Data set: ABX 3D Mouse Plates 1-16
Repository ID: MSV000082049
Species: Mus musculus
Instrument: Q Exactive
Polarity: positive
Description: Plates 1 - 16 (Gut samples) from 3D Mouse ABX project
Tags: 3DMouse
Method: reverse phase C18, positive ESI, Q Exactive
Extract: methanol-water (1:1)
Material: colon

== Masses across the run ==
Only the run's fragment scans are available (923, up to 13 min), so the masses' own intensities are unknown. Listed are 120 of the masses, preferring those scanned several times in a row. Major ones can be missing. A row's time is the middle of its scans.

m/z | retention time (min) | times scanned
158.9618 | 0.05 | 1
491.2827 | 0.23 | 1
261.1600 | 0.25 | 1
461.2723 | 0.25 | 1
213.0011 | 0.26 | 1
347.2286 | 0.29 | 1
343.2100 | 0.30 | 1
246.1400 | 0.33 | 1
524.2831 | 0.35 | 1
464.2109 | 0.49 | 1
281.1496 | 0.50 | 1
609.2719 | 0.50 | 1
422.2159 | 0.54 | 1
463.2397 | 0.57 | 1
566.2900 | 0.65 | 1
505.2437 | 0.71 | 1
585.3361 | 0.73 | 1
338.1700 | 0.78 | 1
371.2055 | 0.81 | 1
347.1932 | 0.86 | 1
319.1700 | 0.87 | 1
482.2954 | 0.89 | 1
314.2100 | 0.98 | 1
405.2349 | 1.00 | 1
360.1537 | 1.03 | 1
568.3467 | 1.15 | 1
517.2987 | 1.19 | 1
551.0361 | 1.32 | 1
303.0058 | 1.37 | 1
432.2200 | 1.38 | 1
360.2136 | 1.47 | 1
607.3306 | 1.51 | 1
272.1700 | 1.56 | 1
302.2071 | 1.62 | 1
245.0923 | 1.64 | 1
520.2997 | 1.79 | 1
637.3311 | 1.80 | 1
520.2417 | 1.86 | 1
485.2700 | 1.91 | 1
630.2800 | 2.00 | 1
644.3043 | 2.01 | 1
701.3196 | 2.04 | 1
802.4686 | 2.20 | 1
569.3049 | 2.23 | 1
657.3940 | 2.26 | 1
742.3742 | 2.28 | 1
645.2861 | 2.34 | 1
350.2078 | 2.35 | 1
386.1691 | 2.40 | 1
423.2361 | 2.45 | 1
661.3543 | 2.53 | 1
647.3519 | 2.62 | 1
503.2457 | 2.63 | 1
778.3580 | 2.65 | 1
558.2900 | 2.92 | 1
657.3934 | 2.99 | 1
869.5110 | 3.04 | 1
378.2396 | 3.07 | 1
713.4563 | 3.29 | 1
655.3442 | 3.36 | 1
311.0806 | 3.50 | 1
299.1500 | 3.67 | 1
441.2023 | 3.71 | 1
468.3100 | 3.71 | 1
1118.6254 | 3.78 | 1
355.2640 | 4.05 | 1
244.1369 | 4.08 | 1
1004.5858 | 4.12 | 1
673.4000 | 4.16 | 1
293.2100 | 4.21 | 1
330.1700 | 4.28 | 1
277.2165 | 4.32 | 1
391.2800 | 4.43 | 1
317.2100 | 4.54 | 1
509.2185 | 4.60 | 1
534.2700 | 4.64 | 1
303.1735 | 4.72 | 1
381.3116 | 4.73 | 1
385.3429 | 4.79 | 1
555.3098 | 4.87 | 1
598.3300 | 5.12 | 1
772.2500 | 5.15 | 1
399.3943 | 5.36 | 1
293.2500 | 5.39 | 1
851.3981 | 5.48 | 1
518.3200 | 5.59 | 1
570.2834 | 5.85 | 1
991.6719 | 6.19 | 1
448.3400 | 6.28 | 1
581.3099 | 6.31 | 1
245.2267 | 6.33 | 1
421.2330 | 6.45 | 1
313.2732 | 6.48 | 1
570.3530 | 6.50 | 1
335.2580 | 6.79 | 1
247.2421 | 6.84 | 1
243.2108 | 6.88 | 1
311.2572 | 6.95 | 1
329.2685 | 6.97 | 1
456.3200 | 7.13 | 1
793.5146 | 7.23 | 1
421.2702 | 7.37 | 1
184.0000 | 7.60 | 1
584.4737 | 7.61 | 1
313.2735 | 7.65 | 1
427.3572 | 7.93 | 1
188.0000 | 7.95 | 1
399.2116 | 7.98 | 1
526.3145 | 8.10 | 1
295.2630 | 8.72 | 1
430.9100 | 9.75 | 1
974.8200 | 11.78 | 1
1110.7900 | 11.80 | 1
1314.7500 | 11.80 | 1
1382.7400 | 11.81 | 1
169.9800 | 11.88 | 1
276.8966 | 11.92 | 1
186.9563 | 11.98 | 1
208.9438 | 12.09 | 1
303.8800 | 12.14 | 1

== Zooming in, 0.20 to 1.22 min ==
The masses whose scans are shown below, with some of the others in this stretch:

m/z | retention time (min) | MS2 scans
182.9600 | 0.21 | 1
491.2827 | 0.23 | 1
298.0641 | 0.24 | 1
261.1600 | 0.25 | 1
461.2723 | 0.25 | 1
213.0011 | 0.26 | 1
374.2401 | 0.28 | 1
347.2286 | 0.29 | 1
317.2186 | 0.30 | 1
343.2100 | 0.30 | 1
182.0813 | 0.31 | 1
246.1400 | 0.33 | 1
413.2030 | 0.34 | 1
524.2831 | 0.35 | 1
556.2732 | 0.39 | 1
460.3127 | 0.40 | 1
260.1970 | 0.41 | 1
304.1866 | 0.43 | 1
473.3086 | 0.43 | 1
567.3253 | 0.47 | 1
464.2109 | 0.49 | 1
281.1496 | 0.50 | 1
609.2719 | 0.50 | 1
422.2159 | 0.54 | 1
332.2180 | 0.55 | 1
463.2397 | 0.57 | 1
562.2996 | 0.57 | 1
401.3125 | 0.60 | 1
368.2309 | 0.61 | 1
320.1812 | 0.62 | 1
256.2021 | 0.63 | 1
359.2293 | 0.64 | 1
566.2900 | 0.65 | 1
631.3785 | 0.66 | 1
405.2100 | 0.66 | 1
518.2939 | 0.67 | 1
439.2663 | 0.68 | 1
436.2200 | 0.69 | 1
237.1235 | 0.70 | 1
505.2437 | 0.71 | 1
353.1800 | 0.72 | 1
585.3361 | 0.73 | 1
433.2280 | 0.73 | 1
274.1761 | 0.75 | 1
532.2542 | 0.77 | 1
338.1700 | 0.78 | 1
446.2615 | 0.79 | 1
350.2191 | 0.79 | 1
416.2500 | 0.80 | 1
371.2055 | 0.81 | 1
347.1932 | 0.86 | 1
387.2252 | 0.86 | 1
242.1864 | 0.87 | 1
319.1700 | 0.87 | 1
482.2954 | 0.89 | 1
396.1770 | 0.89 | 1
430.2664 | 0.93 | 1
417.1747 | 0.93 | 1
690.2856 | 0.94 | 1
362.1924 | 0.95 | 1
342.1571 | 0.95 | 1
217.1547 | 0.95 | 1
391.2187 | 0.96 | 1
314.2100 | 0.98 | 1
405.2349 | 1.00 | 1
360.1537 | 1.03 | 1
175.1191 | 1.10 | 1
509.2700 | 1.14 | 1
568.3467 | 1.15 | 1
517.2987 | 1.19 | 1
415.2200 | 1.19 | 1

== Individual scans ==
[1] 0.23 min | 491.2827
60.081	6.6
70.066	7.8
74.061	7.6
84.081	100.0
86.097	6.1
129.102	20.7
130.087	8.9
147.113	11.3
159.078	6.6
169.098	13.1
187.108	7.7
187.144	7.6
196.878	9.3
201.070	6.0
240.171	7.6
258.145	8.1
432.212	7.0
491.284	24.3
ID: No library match. Formula candidates: C20H39N6O8+, score 0.10. By mass alone: 169.098 C8H13N2O2+, 147.113 C6H15N2O2+, 130.087 C6H12NO2+, 129.102 C6H13N2O+, 86.097 C5H12N+, 84.081 C5H10N+, 74.061 C3H8NO+, 70.066 C4H8N+, 60.081 C3H10N+. Commonly read as 84.081 (lysine or pipecolate immonium), though other structures fit.

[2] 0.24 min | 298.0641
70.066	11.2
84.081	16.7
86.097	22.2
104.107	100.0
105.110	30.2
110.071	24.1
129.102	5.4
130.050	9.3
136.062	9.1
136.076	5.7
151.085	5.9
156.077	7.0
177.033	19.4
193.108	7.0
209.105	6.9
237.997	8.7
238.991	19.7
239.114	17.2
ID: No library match. Formula: undetermined. Precursor loses C3H9N to 238.991. By mass alone: 156.077 C6H10N3O2+, 130.050 C5H8NO3+, 110.071 C5H8N3+, 86.097 C5H12N+, 84.081 C5H10N+, 70.066 C4H8N+. Commonly read as 110.071 (histidine immonium), 86.097 (leucine or isoleucine immonium), 84.081 (lysine or pipecolate immonium), though other structures fit.

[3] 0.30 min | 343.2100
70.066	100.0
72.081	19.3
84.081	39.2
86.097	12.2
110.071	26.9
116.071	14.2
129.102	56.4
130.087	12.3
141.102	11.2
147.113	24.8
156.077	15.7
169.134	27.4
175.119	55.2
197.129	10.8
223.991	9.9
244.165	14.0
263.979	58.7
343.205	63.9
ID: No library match. Formula: undetermined. By mass alone: 169.134 C9H17N2O+, 156.077 C6H10N3O2+, 147.113 C6H15N2O2+, 141.102 C7H13N2O+, 130.087 C6H12NO2+, 129.102 C6H13N2O+, 116.071 C5H10NO2+, 110.071 C5H8N3+, 86.097 C5H12N+, 84.081 C5H10N+, 72.081 C4H10N+, 70.066 C4H8N+. Commonly read as 110.071 (histidine immonium), 84.081 (lysine or pipecolate immonium), 70.066 (proline immonium), though other structures fit.

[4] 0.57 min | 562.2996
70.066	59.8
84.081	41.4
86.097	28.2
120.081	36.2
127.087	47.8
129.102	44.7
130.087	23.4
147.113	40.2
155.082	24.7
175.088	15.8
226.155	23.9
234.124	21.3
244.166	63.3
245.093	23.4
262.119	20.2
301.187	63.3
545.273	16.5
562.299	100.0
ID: C26H40N7O7+; most likely C26H39N7O7 as [M+H]+. No structure assigned. Class: Polypeptides.
Peak formulas, by exact mass: 70.066: C4H8N+ | 84.081: C5H10N+ | 86.097: C5H12N+ | 120.081: C8H10N+ | 127.087: C6H11N2O+ | 129.102: C6H13N2O+ | 130.087: C6H12NO2+ | 147.113: C6H15N2O2+ | 155.082: C7H11N2O2+ | 175.088: C10H11N2O+ | 226.155: C11H20N3O2+ | 234.124: C12H16N3O2+ | 244.166: C11H22N3O3+ | 245.093: C13H13N2O3+ | 262.119: C13H16N3O3+ | 301.187: C13H25N4O4+ | 545.273: C26H37N6O7+ loss of NH3 | 562.299: C26H40N7O7+ (precursor)
Chance of each structure for C26H39N7O7 [M+H]+: NCCCCC(NC(=O)C1CCCN1C(=O)CNC(=O)C(Cc1ccccc1)NC(=O)C(N)CC(N)=O)C(=O)O (in silico), p=0.23 | not listed, p=0.77

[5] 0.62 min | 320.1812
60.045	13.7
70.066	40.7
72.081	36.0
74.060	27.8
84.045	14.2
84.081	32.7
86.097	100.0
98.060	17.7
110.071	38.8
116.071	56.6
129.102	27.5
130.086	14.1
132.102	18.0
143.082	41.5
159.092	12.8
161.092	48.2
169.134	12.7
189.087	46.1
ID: C13H26N3O6+; most likely C13H25N3O6 as [M+H]+. No structure assigned.
Peak formulas, by exact mass: 60.045: C2H6NO+ | 70.066: C4H8N+ | 72.081: C4H10N+ | 74.060: C3H8NO+ | 84.045: C4H6NO+ | 84.081: C5H10N+ | 86.097: C5H12N+ | 98.060: C5H8NO+ | 110.071: C5H8N3+ | 116.071: C5H10NO2+ | 129.102: C6H13N2O+ loss of C7H13NO5 | 130.086: C6H12NO2+ loss of C7H14N2O4 | 132.102: C6H14NO2+ loss of C7H12N2O4 | 143.082: C6H11N2O2+ loss of C7H15NO4 | 159.092: C10H11N2+ | 161.092: C6H13N2O3+ loss of C7H13NO3 | 169.134: C9H17N2O+ loss of C4H9NO5 | 189.087: C7H13N2O4+ loss of C6H13NO2
Chance of each structure for C13H25N3O6 [M+H]+: Ser-Thr-Ile, CCC(C)C(NC(=O)C(NC(=O)C(N)CO)C(C)O)C(=O)O, p=0.11 | Ser-Thr-Leu, CC(C)CC(NC(=O)C(NC(=O)C(N)CO)C(C)O)C(=O)O, p=0.09 | not listed, p=0.80

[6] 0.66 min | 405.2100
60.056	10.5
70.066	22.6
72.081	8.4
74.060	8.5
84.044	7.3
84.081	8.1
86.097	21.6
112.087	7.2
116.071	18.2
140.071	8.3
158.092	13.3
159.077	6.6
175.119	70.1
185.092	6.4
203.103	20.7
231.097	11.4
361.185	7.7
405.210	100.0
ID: C15H29N6O7+; most likely C15H28N6O7 as [M+H]+. No structure assigned. Class: Polypeptides.
Peak formulas, by exact mass: 70.066: C4H8N+ | 72.081: C4H10N+ | 74.060: C3H8NO+ | 84.044: C4H6NO+ | 84.081: C5H10N+ | 86.097: C5H12N+ | 112.087: C5H10N3+ | 116.071: C5H10NO2+ | 140.071: C7H10NO2+ | 158.092: C6H12N3O2+ | 159.077: C6H11N2O3+ | 175.119: C6H15N4O2+ | 185.092: C8H13N2O3+ | 203.103: C8H15N2O4+ | 231.097: C9H15N2O5+ loss of C6H14N4O2 | 405.210: C15H29N6O7+ (precursor)
Chance of each structure for C15H28N6O7 [M+H]+: Thr-Glu-Arg, CC(O)C(N)C(=O)NC(CCC(=O)O)C(=O)NC(CCCN=C(N)N)C(=O)O, p=0.50 | not listed, p=0.50

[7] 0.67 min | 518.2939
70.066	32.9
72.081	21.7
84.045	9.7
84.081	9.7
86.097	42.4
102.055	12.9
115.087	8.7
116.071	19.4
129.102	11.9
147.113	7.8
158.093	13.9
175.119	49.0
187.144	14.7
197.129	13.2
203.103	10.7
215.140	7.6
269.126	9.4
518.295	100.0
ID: C21H40N7O8+; most likely C21H39N7O8 as [M+H]+. No structure assigned. Class: Polypeptides.
Peak formulas, by exact mass: 70.066: C4H8N+ | 72.081: C4H10N+ | 84.045: C4H6NO+ | 84.081: C5H10N+ | 86.097: C5H12N+ | 102.055: C4H8NO2+ | 115.087: C5H11N2O+ | 116.071: C5H10NO2+ | 129.102: C6H13N2O+ | 147.113: C6H15N2O2+ | 158.093: C6H12N3O2+ | 175.119: C6H15N4O2+ | 187.144: C9H19N2O2+ | 197.129: C10H17N2O2+ | 203.103: C8H15N2O4+ | 215.140: C10H19N2O3+ | 518.295: C21H40N7O8+ (precursor)
Chance of each structure for C21H39N7O8 [M+H]+: CC(C)CC(N)C(=O)NC(C(=O)NC(CCC(=O)O)C(=O)NC(CCCNC(=N)N)C(=O)O)C(C)O (in silico), p=0.12 | CCC(C)C(N)C(=O)NC(C(=O)NC(CCC(=O)O)C(=O)NC(CCCNC(=N)N)C(=O)O)C(C)O (in silico), p=0.03 | not listed, p=0.85

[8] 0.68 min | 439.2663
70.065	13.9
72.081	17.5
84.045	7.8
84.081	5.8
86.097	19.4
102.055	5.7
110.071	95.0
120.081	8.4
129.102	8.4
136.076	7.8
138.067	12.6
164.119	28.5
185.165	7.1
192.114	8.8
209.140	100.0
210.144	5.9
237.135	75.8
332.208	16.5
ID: C20H35N6O5+; most likely C20H34N6O5 as [M+H]+. No structure assigned. Class: Polypeptides.
Peak formulas, by exact mass: 70.065: C4H8N+ | 72.081: C4H10N+ | 84.045: C4H6NO+ | 84.081: C5H10N+ | 86.097: C5H12N+ | 102.055: C4H8NO2+ | 110.071: C5H8N3+ | 120.081: C8H10N+ | 129.102: C6H13N2O+ | 136.076: C8H10NO+ | 138.067: C6H8N3O+ | 164.119: C9H14N3+ | 185.165: C10H21N2O+ | 192.114: C10H14N3O+ | 209.140: C10H17N4O+ | 237.135: C11H17N4O2+ | 332.208: C17H26N5O2+ loss of C3H9NO3

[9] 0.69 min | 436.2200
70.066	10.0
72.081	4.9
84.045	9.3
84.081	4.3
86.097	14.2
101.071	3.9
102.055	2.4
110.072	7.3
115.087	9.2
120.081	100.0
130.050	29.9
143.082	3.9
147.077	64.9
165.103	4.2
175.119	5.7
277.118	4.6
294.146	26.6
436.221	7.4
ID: C20H30N5O6+; most likely C20H29N5O6 as [M+H]+. No structure assigned. Class: Polypeptides.
Peak formulas, by exact mass: 70.066: C4H8N+ | 72.081: C4H10N+ | 84.045: C4H6NO+ | 84.081: C5H10N+ | 86.097: C5H12N+ | 110.072: C5H8N3+ | 115.087: C5H11N2O+ | 120.081: C8H10N+ | 130.050: C5H8NO3+ | 147.077: C5H11N2O3+ | 165.103: C9H13N2O+ | 175.119: C6H15N4O2+ | 277.118: C14H17N2O4+ loss of C6H13N3O2 | 294.146: C14H20N3O4+ loss of C6H10N2O2 | 436.221: C20H30N5O6+ (precursor)
Chance of each structure for C20H29N5O6 [M+H]+: CC(N)C(=O)NC(C)C(=O)NC(Cc1ccccc1)C(=O)NC(CCC(N)=O)C(=O)O (in silico), p=0.20 | not listed, p=0.80

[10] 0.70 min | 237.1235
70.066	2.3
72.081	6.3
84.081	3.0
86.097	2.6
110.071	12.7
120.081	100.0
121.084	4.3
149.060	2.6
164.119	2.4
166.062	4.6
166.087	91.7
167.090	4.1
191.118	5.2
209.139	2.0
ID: C12H17N2O3+; most likely C12H16N2O3 as [M+H]+. No structure assigned.
Peak formulas, by exact mass: 72.081: C4H10N+ loss of C8H7NO3 | 120.081: C8H10N+ loss of C4H7NO3 | 166.087: C9H12NO2+ loss of C3H5NO | 191.118: C11H15N2O+ loss of CH2O2
Chance of each structure for C12H16N2O3 [M+H]+: Ala-phe, CC(N)C(=O)NC(Cc1ccccc1)C(=O)O, p=0.30 | not listed, p=0.70

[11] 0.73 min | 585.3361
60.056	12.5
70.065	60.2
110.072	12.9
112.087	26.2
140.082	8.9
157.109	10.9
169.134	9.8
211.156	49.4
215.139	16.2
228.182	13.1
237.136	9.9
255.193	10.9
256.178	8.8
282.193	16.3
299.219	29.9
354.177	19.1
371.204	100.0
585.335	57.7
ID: C25H45N8O8+; most likely C25H44N8O8 as [M+H]+. No structure assigned. Class: Polypeptides.
Peak formulas, by exact mass: 70.065: C4H8N+ | 110.072: C5H8N3+ | 112.087: C5H10N3+ | 140.082: C6H10N3O+ | 157.109: C6H13N4O+ | 169.134: C9H17N2O+ | 211.156: C10H19N4O+ | 215.139: C10H19N2O3+ | 228.182: C10H22N5O+ | 255.193: C11H23N6O+ | 256.178: C11H22N5O2+ | 282.193: C13H24N5O2+ | 299.219: C13H27N6O2+ | 354.177: C15H24N5O5+ | 371.204: C15H27N6O5+ | 585.335: C25H45N8O8+ (precursor)
Chance of each structure for C25H44N8O8 [M+H]+: CC(C)C(NC(=O)C1CCCN1C(=O)C(CC(=O)O)NC(=O)C(NC(=O)C(N)CCCNC(=N)N)C(C)C)C(=O)O (in silico), p=0.16 | not listed, p=0.84

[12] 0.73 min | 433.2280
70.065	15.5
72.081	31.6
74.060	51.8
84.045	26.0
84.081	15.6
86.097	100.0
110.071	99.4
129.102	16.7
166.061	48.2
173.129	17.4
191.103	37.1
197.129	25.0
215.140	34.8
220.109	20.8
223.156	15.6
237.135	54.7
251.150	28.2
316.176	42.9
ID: C18H33N4O8+; most likely C18H32N4O8 as [M+H]+. No structure assigned.
Peak formulas, by exact mass: 70.065: C4H8N+ | 72.081: C4H10N+ | 74.060: C3H8NO+ | 84.045: C4H6NO+ | 84.081: C5H10N+ | 86.097: C5H12N+ | 110.071: C5H8N3+ | 129.102: C6H13N2O+ | 166.061: C7H8N3O2+ | 173.129: C8H17N2O2+ | 191.103: C7H15N2O4+ | 197.129: C10H17N2O2+ | 215.140: C10H19N2O3+ | 220.109: C11H14N3O2+ | 223.156: C11H19N4O+ | 237.135: C11H17N4O2+ loss of C7H16O6 | 316.176: C15H26NO6+ loss of C3H7N3O2

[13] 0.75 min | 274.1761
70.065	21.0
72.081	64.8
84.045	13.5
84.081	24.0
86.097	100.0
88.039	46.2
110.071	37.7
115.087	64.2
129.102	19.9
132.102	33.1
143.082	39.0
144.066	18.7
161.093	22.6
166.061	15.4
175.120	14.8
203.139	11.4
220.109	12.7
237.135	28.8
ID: C12H24N3O4+; most likely C12H23N3O4 as [M+H]+. No structure assigned.
Peak formulas, by exact mass: 70.065: C4H8N+ | 72.081: C4H10N+ | 84.045: C4H6NO+ loss of C8H18N2O3 | 84.081: C5H10N+ loss of C7H14N2O4 | 86.097: C5H12N+ loss of C7H12N2O4 | 88.039: C3H6NO2+ loss of C9H18N2O2 | 110.071: C5H8N3+ loss of C7H16O4 | 115.087: C5H11N2O+ loss of C7H13NO3 | 129.102: C6H13N2O+ loss of C6H11NO3 | 132.102: C6H14NO2+ loss of C6H10N2O2 | 143.082: C6H11N2O2+ loss of C6H13NO2 | 144.066: C6H10NO3+ loss of C6H14N2O | 161.093: C6H13N2O3+ loss of C6H11NO | 203.139: C9H19N2O3+ loss of C3H5NO

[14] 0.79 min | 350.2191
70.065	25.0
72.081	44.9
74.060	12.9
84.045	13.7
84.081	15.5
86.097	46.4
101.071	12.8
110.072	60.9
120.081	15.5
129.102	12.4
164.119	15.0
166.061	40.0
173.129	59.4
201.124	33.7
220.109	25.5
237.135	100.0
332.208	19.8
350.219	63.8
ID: Tentative composition C17H28N5O3+.
Peak formulas, by exact mass: 70.065: C4H8N+ | 72.081: C4H10N+ | 74.060: C3H8NO+ | 84.045: C4H6NO+ | 84.081: C5H10N+ | 86.097: C5H12N+ | 101.071: C4H9N2O+ | 110.072: C5H8N3+ | 120.081: C8H10N+ | 129.102: C6H13N2O+ | 164.119: C9H14N3+ loss of C8H14N2O3 | 166.061: C7H8N3O2+ loss of C10H20N2O | 173.129: C8H17N2O2+ loss of C9H11N3O | 201.124: C9H17N2O3+ loss of C8H11N3 | 220.109: C11H14N3O2+ loss of C6H14N2O | 237.135: C11H17N4O2+ loss of C6H11NO | 332.208: C17H26N5O2+ loss of H2O | 350.219: C17H28N5O3+ (precursor)

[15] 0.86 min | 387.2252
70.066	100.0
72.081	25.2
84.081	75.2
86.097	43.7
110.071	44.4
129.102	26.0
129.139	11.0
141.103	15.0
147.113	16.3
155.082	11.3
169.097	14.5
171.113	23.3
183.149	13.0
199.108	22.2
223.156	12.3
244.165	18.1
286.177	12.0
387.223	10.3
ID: C17H31N4O6+; most likely C17H30N4O6 as [M+H]+. No structure assigned. Class: Polypeptides.
Peak formulas, by exact mass: 70.066: C4H8N+ | 72.081: C4H10N+ | 84.081: C5H10N+ | 86.097: C5H12N+ | 110.071: C5H8N3+ | 129.102: C6H13N2O+ | 129.139: C7H17N2+ | 141.103: C7H13N2O+ | 147.113: C6H15N2O2+ | 155.082: C7H11N2O2+ | 169.097: C8H13N2O2+ | 171.113: C8H15N2O2+ | 183.149: C10H19N2O+ | 199.108: C9H15N2O3+ loss of C8H16N2O3 | 223.156: C11H19N4O+ loss of C6H12O5 | 244.165: C11H22N3O3+ loss of C6H9NO3 | 286.177: C13H24N3O4+ loss of C4H7NO2 | 387.223: C17H31N4O6+ (precursor)

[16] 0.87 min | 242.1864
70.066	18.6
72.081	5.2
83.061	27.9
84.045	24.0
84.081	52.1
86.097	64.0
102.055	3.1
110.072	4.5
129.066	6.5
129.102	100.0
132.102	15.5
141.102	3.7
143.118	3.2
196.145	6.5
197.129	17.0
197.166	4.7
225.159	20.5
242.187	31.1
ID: Composition C12H24N3O2+; not identified further. Class: Carboxylic acids and derivatives.
Peak formulas, by exact mass: 70.066: C4H8N+ loss of C8H16N2O2 | 72.081: C4H10N+ loss of C8H14N2O2 | 83.061: C4H7N2+ loss of C8H17NO2 | 84.045: C4H6NO+ loss of C8H18N2O | 84.081: C5H10N+ loss of C7H14N2O2 | 86.097: C5H12N+ loss of C7H12N2O2 | 110.072: C5H8N3+ loss of C7H16O2 | 129.066: C5H9N2O2+ loss of C7H15N | 129.102: C6H13N2O+ loss of C6H11NO | 132.102: C6H14NO2+ loss of C6H10N2 | 196.145: C10H18N3O+ loss of C2H6O | 197.129: C10H17N2O2+ loss of C2H7N | 197.166: C11H21N2O+ loss of CH3NO | 225.159: C12H21N2O2+ loss of NH3 | 242.187: C12H24N3O2+ (precursor)
Chance of each structure: isoleucyl-lysine, CCC(C)C(N)C(=O)NC(CCCCN)C(=O)O as [M+H-H2O]+, p=0.09 | 3-(4-aminobutyl)-6-(2-methylpropyl)piperazine-2,5-dione, CC(C)CC1NC(=O)C(CCCCN)NC1=O as [M+H]+, p=0.08 | not listed, p=0.83

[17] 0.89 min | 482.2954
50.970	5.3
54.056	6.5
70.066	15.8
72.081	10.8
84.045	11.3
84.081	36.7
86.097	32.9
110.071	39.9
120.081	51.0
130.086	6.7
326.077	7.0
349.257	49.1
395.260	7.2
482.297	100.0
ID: C21H41N5NaO6+; most likely C21H41N5O6 as [M+Na]+. No structure assigned. Class: Polypeptides. This ion alone may not settle the call.
Peak formulas, by exact mass: 70.066: C4H8N+ | 72.081: C4H10N+ | 84.045: C4H6NO+ | 84.081: C5H10N+ | 86.097: C5H12N+ | 110.071: C5H8N3+ | 120.081: C8H10N+ | 130.086: C6H12NO2+ | 349.257: C17H34N4NaO2+ loss of C4H7NO4 | 482.297: C21H41N5NaO6+ (precursor)

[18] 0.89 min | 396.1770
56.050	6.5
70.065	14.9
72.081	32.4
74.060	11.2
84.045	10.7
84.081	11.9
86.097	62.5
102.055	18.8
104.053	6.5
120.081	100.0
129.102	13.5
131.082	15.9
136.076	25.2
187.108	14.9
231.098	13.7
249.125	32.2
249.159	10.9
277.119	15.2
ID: C18H26N3O7+; most likely C18H25N3O7 as [M+H]+. No structure assigned. Class: Polypeptides.
Peak formulas, by exact mass: 56.050: C3H6N+ | 70.065: C4H8N+ | 72.081: C4H10N+ | 74.060: C3H8NO+ | 84.045: C4H6NO+ | 84.081: C5H10N+ | 86.097: C5H12N+ | 102.055: C4H8NO2+ | 120.081: C8H10N+ | 129.102: C6H13N2O+ | 131.082: C5H11N2O2+ | 136.076: C8H10NO+ | 187.108: C8H15N2O3+ | 231.098: C9H15N2O5+ loss of C9H11NO2 | 249.125: C13H17N2O3+ loss of C5H9NO4 | 277.119: C14H17N2O4+ loss of C4H9NO3
Chance of each structure for C18H25N3O7 [M+H]+: Val-Asp-Tyr, CC(C)C(N)C(=O)NC(CC(=O)O)C(=O)NC(Cc1ccc(O)cc1)C(=O)O, p=0.49 | not listed, p=0.51

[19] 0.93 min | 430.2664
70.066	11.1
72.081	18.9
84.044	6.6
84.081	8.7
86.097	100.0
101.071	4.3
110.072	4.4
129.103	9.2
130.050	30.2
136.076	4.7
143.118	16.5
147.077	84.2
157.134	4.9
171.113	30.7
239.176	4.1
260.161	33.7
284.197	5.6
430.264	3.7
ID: C19H36N5O6+; most likely C19H35N5O6 as [M+H]+. No structure assigned.
Peak formulas, by exact mass: 70.066: C4H8N+ | 72.081: C4H10N+ | 84.044: C4H6NO+ | 84.081: C5H10N+ | 86.097: C5H12N+ | 101.071: C4H9N2O+ | 110.072: C5H8N3+ | 129.103: C6H13N2O+ | 130.050: C5H8NO3+ | 136.076: C8H10NO+ | 143.118: C7H15N2O+ | 147.077: C5H11N2O3+ | 157.134: C8H17N2O+ | 171.113: C8H15N2O2+ | 239.176: C13H23N2O2+ loss of C6H13N3O4 | 260.161: C11H22N3O4+ loss of C8H14N2O2 | 284.197: C14H26N3O3+ loss of C5H10N2O3 | 430.264: C19H36N5O6+ (precursor)

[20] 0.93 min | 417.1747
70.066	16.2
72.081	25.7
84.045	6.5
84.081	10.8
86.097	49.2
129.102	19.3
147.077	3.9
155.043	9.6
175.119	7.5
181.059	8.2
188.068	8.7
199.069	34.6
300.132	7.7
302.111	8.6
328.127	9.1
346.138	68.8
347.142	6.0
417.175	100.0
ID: C18H26N4NaO6+; most likely C18H26N4O6 as [M+Na]+. No structure assigned.
Peak formulas, by exact mass: 70.066: C4H8N+ | 72.081: C4H10N+ | 84.045: C4H6NO+ | 84.081: C5H10N+ | 86.097: C5H12N+ | 129.102: C6H13N2O+ | 147.077: C5H11N2O3+ | 155.043: C4H8N2NaO3+ | 175.119: C6H15N4O2+ | 181.059: C6H10N2NaO3+ | 188.068: C9H11NNaO2+ | 199.069: C6H12N2NaO4+ | 300.132: C14H19N3NaO3+ loss of C4H7NO3 | 302.111: C13H17N3NaO4+ loss of C5H9NO2 | 328.127: C15H19N3NaO4+ loss of C3H7NO2 | 346.138: C15H21N3NaO5+ loss of C3H5NO | 417.175: C18H26N4NaO6+ (precursor)

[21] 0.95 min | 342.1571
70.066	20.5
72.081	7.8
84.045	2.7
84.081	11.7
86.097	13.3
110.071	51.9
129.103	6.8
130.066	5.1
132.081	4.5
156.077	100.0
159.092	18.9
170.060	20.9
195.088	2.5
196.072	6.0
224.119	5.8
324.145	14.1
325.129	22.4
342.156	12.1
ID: Composition C17H20N5O3+; not identified further.
Peak formulas, by exact mass: 70.066: C4H8N+ | 72.081: C4H10N+ | 84.081: C5H10N+ | 86.097: C5H12N+ | 110.071: C5H8N3+ | 129.103: C6H13N2O+ | 130.066: C9H8N+ | 132.081: C9H10N+ | 156.077: C6H10N3O2+ loss of C11H10N2O | 159.092: C10H11N2+ loss of C7H9N3O3 | 170.060: C11H8NO+ loss of C6H12N4O2 | 196.072: C8H10N3O3+ loss of C9H10N2 | 224.119: C14H14N3+ loss of C3H6N2O3 | 324.145: C17H18N5O2+ loss of H2O | 325.129: C17H17N4O3+ loss of NH3 | 342.156: C17H20N5O3+ (precursor)

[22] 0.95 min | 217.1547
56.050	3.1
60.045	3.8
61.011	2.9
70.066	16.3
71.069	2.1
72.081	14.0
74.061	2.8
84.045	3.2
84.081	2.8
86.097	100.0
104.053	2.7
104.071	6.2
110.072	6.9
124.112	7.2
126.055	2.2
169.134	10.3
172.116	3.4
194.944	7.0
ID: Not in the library, but it fragments like H-Leu-Ile-OH (CCC(C)C(NC(=O)C(N)CC(C)C)C(=O)O) offset by -28.0313 = -C2H4. Formula C10H20N2O3, [M+H]+. Treat the relationship as a lead only.
Peak formulas, by exact mass: 56.050: C3H6N+ loss of C7H15NO3 | 70.066: C4H8N+ loss of C6H13NO3 | 72.081: C4H10N+ loss of C6H11NO3 | 84.081: C5H10N+ loss of C5H11NO3 | 86.097: C5H12N+ loss of C5H9NO3 | 104.071: C4H10NO2+ loss of C6H11NO

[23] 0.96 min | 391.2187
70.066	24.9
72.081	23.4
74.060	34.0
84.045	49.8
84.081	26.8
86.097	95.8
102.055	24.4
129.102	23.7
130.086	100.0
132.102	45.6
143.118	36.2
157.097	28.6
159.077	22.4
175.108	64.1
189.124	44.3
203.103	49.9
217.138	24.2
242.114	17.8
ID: C16H31N4O7+; most likely C16H30N4O7 as [M+H]+. No structure assigned. Class: Polypeptides.
Peak formulas, by exact mass: 70.066: C4H8N+ | 72.081: C4H10N+ | 74.060: C3H8NO+ | 84.045: C4H6NO+ | 84.081: C5H10N+ | 86.097: C5H12N+ | 102.055: C4H8NO2+ | 129.102: C6H13N2O+ | 130.086: C6H12NO2+ | 132.102: C6H14NO2+ | 143.118: C7H15N2O+ | 157.097: C7H13N2O2+ | 159.077: C6H11N2O3+ | 175.108: C7H15N2O3+ | 189.124: C8H17N2O3+ | 203.103: C8H15N2O4+ loss of C8H16N2O3 | 242.114: C10H16N3O4+ loss of C6H15NO3
Chance of each structure for C16H30N4O7 [M+H]+: CCC(C)C(NC(=O)CNC(=O)C(NC(=O)C(N)C(C)O)C(C)O)C(=O)O (in silico), p=0.05 | CC(C)CC(NC(=O)CNC(=O)C(NC(=O)C(N)C(C)O)C(C)O)C(=O)O (in silico), p=0.05 | not listed, p=0.90

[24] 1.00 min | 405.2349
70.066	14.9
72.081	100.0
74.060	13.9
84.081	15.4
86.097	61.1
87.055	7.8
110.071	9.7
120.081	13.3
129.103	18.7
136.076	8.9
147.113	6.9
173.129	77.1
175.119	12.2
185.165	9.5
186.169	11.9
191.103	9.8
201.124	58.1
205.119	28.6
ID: C17H33N4O7+; most likely C17H32N4O7 as [M+H]+. No structure assigned. Class: Polypeptides.
Peak formulas, by exact mass: 70.066: C4H8N+ | 72.081: C4H10N+ | 74.060: C3H8NO+ | 84.081: C5H10N+ | 86.097: C5H12N+ | 87.055: C3H7N2O+ | 110.071: C5H8N3+ | 120.081: C8H10N+ | 129.103: C6H13N2O+ | 136.076: C8H10NO+ | 147.113: C6H15N2O2+ | 173.129: C8H17N2O2+ | 175.119: C6H15N4O2+ | 185.165: C10H21N2O+ | 191.103: C7H15N2O4+ | 201.124: C9H17N2O3+ | 205.119: C8H17N2O4+
Chance of each structure for C17H32N4O7 [M+H]+: CC(C)CC(NC(=O)C(N)CO)C(=O)NC(C(=O)NC(CO)C(=O)O)C(C)C (in silico), p=0.11 | not listed, p=0.89

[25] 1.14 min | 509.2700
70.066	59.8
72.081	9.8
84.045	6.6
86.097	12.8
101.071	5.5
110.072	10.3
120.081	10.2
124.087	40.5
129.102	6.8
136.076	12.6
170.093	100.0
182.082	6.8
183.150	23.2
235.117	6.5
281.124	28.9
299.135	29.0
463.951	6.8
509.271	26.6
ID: C23H37N6O7+; most likely C23H36N6O7 as [M+H]+. No structure assigned. Class: Polypeptides.
Peak formulas, by exact mass: 70.066: C4H8N+ | 72.081: C4H10N+ | 84.045: C4H6NO+ | 86.097: C5H12N+ | 101.071: C4H9N2O+ | 110.072: C5H8N3+ | 120.081: C8H10N+ | 124.087: C6H10N3+ | 129.102: C6H13N2O+ | 136.076: C8H10NO+ | 170.093: C7H12N3O2+ | 182.082: C9H12NO3+ | 183.150: C10H19N2O+ | 235.117: C10H19O6+ | 281.124: C12H17N4O4+ | 299.135: C12H19N4O5+ | 509.271: C23H37N6O7+ (precursor)
Chance of each structure for C23H36N6O7 [M+H]+: CCC(C)C(NC(=O)C1CCCN1)C(=O)NC(CCC(=O)O)C(=O)NC(Cc1cn(C)cn1)C(=O)O (in silico), p=0.16 | CC(C)CC(NC(=O)C1CCCN1)C(=O)NC(CCC(=O)O)C(=O)NC(Cc1cn(C)cn1)C(=O)O (in silico), p=0.05 | not listed, p=0.79

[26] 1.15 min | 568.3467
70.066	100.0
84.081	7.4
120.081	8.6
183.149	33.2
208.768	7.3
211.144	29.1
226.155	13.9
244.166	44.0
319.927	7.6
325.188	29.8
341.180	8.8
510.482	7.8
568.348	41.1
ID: C26H46N7O7+; most likely C26H45N7O7 as [M+H]+. No structure assigned.
Peak formulas, by exact mass: 70.066: C4H8N+ | 84.081: C5H10N+ | 120.081: C8H10N+ | 183.149: C10H19N2O+ | 211.144: C11H19N2O2+ | 226.155: C11H20N3O2+ | 244.166: C11H22N3O3+ | 325.188: C15H25N4O4+ | 568.348: C26H46N7O7+ (precursor)
Chance of each structure for C26H45N7O7 [M+H]+: CC(C)CC(NC(=O)C1CCCN1)C(=O)NC(CC(N)=O)C(=O)N1CCCC1C(=O)NC(CCCCN)C(=O)O, p=0.17 | CCC(C)C(NC(=O)C1CCCN1)C(=O)NC(CC(N)=O)C(=O)N1CCCC1C(=O)NC(CCCCN)C(=O)O (in silico), p=0.07 | not listed, p=0.76

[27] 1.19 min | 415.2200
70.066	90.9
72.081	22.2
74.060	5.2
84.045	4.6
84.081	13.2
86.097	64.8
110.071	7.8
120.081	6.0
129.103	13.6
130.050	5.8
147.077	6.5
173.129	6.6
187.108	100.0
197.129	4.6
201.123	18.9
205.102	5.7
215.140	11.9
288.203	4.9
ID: C18H31N4O7+; most likely C18H30N4O7 as [M+H]+. No structure assigned.
Peak formulas, by exact mass: 70.066: C4H8N+ | 72.081: C4H10N+ | 74.060: C3H8NO+ | 84.045: C4H6NO+ | 84.081: C5H10N+ | 86.097: C5H12N+ | 110.071: C5H8N3+ | 120.081: C8H10N+ | 129.103: C6H13N2O+ | 130.050: C5H8NO3+ | 147.077: C5H11N2O3+ | 173.129: C8H17N2O2+ | 187.108: C8H15N2O3+ | 197.129: C10H17N2O2+ | 201.123: C9H17N2O3+ | 205.102: C16H13+ | 215.140: C10H19N2O3+

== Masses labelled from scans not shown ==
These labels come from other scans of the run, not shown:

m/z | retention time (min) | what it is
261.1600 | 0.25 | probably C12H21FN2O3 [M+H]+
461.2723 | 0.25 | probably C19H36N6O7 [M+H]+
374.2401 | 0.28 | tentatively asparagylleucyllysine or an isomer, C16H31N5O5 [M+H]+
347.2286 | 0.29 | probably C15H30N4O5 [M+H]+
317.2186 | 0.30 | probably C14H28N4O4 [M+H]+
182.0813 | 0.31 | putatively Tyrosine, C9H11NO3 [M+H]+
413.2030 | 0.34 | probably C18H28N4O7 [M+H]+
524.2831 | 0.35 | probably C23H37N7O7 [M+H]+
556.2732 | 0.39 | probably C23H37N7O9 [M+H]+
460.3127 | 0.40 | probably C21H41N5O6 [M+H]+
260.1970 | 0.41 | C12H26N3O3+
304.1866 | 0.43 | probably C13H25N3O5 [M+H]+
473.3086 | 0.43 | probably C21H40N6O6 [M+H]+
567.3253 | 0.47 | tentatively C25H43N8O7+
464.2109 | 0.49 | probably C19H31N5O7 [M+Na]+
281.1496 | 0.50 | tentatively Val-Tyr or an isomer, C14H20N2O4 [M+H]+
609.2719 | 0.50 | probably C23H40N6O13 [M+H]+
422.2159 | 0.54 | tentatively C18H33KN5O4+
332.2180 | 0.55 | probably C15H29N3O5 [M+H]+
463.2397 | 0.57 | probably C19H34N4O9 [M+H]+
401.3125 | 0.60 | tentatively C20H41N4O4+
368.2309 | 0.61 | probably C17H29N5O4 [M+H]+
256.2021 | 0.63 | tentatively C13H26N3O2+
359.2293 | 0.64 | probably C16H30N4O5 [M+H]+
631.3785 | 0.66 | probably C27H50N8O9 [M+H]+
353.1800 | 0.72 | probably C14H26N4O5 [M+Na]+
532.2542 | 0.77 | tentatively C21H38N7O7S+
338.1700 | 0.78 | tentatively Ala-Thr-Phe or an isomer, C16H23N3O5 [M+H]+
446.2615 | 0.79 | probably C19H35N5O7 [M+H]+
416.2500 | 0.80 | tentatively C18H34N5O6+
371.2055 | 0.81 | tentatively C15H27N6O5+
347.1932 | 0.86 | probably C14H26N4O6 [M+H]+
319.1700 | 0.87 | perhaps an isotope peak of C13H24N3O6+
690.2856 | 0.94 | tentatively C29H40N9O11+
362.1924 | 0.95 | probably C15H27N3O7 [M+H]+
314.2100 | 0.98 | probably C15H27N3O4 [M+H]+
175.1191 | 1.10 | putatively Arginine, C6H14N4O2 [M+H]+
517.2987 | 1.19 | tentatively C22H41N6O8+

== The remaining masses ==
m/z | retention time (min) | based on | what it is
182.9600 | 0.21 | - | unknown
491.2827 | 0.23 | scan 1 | unknown
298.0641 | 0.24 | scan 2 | unknown
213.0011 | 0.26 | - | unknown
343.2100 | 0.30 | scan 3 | unknown
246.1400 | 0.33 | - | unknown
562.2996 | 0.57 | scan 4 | probably C26H39N7O7 [M+H]+
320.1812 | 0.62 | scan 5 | probably C13H25N3O6 [M+H]+
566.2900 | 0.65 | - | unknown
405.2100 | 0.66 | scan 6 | probably C15H28N6O7 [M+H]+
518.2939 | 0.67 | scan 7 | probably C21H39N7O8 [M+H]+
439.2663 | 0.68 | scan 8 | probably C20H34N6O5 [M+H]+
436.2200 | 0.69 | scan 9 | probably C20H29N5O6 [M+H]+
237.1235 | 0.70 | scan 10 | probably C12H16N2O3 [M+H]+
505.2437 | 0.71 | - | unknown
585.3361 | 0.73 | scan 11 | probably C25H44N8O8 [M+H]+
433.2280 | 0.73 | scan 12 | probably C18H32N4O8 [M+H]+
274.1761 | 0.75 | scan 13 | probably C12H23N3O4 [M+H]+
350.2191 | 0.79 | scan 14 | tentatively C17H28N5O3+
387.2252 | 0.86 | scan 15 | probably C17H30N4O6 [M+H]+
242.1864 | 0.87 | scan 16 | C12H24N3O2+
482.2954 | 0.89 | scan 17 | probably C21H41N5O6 [M+Na]+
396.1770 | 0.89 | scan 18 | probably C18H25N3O7 [M+H]+
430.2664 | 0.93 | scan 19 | probably C19H35N5O6 [M+H]+
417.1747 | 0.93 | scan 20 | probably C18H26N4O6 [M+Na]+
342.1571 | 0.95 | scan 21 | C17H20N5O3+
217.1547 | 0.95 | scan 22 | probably C10H20N2O3 [M+H]+
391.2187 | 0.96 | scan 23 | probably C16H30N4O7 [M+H]+
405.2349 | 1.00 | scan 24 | probably C17H32N4O7 [M+H]+
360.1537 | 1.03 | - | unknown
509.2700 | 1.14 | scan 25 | probably C23H36N6O7 [M+H]+
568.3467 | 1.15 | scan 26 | probably C26H45N7O7 [M+H]+
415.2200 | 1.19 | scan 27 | probably C18H30N4O7 [M+H]+